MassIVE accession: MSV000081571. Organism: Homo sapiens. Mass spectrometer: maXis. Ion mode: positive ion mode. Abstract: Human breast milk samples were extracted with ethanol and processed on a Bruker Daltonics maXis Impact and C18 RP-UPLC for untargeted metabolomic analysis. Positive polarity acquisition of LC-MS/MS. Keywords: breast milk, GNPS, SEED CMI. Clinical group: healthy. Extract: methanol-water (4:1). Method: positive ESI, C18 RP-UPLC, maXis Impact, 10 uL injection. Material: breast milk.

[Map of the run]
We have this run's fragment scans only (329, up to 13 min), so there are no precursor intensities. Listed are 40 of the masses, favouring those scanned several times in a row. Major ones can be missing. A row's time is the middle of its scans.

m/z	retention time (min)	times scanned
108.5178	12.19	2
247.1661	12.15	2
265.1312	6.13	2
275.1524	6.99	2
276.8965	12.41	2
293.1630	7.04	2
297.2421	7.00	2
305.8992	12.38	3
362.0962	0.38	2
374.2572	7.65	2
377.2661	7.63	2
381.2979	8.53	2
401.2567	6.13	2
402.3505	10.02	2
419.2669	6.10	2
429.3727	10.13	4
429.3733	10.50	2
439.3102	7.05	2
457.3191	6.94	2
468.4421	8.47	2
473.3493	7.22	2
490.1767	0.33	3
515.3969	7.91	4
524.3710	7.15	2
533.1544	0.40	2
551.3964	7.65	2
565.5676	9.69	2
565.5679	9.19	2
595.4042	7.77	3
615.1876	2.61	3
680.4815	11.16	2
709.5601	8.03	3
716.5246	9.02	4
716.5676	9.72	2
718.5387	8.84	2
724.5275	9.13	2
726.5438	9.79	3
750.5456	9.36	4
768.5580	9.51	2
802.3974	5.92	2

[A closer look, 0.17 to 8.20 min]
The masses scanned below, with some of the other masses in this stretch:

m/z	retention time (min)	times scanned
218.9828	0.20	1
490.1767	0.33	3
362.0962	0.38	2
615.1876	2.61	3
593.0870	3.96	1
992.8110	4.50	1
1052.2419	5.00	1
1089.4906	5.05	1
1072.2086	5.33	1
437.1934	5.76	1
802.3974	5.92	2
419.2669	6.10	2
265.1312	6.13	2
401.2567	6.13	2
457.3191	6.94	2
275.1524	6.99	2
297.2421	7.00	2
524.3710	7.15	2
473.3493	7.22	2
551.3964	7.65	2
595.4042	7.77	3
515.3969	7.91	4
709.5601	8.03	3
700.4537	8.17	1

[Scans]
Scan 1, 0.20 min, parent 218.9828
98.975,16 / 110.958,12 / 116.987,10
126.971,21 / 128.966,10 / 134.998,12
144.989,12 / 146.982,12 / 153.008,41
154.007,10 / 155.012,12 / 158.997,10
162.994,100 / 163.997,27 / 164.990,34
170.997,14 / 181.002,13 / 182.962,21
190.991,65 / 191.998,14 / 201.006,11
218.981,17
Ion formula probably C11H4ClO3+. Much of the strong signal is not assigned to this ion.

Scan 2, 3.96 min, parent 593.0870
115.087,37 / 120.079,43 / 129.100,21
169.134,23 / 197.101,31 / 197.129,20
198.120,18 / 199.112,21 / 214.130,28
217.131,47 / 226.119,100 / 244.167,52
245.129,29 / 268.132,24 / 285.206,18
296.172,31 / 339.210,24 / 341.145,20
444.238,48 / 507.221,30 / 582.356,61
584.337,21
Low-mass fragments fit 169.134 C9H17N2O+, 115.087 C5H11N2O+.

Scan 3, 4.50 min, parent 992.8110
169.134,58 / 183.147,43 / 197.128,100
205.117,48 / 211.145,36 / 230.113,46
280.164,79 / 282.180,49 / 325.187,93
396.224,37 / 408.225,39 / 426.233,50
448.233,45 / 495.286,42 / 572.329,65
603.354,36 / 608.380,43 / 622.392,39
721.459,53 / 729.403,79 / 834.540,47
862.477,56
Low-mass fragments fit 169.134 C9H17N2O+.

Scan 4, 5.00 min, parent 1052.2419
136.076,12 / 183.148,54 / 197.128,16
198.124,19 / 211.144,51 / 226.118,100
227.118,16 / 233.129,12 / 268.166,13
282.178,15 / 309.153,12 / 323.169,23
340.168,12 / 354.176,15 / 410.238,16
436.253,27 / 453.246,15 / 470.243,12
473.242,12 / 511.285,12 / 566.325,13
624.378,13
No annotation.

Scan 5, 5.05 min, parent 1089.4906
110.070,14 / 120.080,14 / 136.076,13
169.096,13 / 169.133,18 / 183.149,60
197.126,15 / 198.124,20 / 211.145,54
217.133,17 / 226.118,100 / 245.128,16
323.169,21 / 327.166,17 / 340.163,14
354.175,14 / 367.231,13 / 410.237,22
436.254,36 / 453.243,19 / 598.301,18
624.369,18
Low-mass fragments fit 136.076 C8H10NO+, 120.080 C8H10N+, 110.070 C5H8N3+.

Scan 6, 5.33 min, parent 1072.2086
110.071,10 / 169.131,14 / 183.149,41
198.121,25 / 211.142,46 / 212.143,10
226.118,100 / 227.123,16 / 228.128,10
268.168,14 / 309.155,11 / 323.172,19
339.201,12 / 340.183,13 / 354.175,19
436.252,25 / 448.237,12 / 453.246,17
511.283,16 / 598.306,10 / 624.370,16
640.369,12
Low-mass fragments fit 110.071 C5H8N3+.

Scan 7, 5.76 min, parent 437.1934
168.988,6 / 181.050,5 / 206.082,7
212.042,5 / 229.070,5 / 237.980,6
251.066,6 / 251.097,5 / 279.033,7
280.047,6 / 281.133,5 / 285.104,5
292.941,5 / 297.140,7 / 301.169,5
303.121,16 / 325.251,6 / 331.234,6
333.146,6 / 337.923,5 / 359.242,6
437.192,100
Ion formula probably C24H30NaO6+. This ion alone may not settle the call.

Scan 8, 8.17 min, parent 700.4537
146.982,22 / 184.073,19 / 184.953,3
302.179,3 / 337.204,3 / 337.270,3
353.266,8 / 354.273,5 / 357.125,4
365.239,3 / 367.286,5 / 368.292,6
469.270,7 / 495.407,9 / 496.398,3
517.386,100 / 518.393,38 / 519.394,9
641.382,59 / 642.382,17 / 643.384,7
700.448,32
Ion C35H68NNaO9P+, likely [M+Na]+ of C35H68NO9P; structure open. Estimated probability 0.93. Class: Glycerophospholipids.
Peaks: 700.448 = C35H68NNaO9P+ (precursor); 641.382 = C32H59NaO9P+ (loss of C3H9N); 469.270 = C23H43NaO6P+; 367.286 = C22H39O4+; 353.266 = C19H38NaO4+; 146.982 = C2H5NaO4P+

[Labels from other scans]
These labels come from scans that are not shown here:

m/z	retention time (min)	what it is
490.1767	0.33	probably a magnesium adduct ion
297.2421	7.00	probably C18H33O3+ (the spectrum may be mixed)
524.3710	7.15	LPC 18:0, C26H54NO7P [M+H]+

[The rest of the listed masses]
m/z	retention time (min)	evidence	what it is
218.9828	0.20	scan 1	tentatively C11H4ClO3+ (the spectrum may be mixed)
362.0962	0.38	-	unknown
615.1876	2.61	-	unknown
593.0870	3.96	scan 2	unknown
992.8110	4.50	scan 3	unknown
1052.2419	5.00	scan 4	unknown
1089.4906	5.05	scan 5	unknown
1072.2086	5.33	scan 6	unknown
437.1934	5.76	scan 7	tentatively C24H30NaO6+
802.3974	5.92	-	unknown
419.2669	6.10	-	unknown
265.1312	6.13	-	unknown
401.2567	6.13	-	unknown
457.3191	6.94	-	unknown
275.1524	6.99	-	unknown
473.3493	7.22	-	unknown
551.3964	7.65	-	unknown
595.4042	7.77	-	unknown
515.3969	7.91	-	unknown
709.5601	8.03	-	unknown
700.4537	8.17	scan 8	probably C35H68NO9P [M+Na]+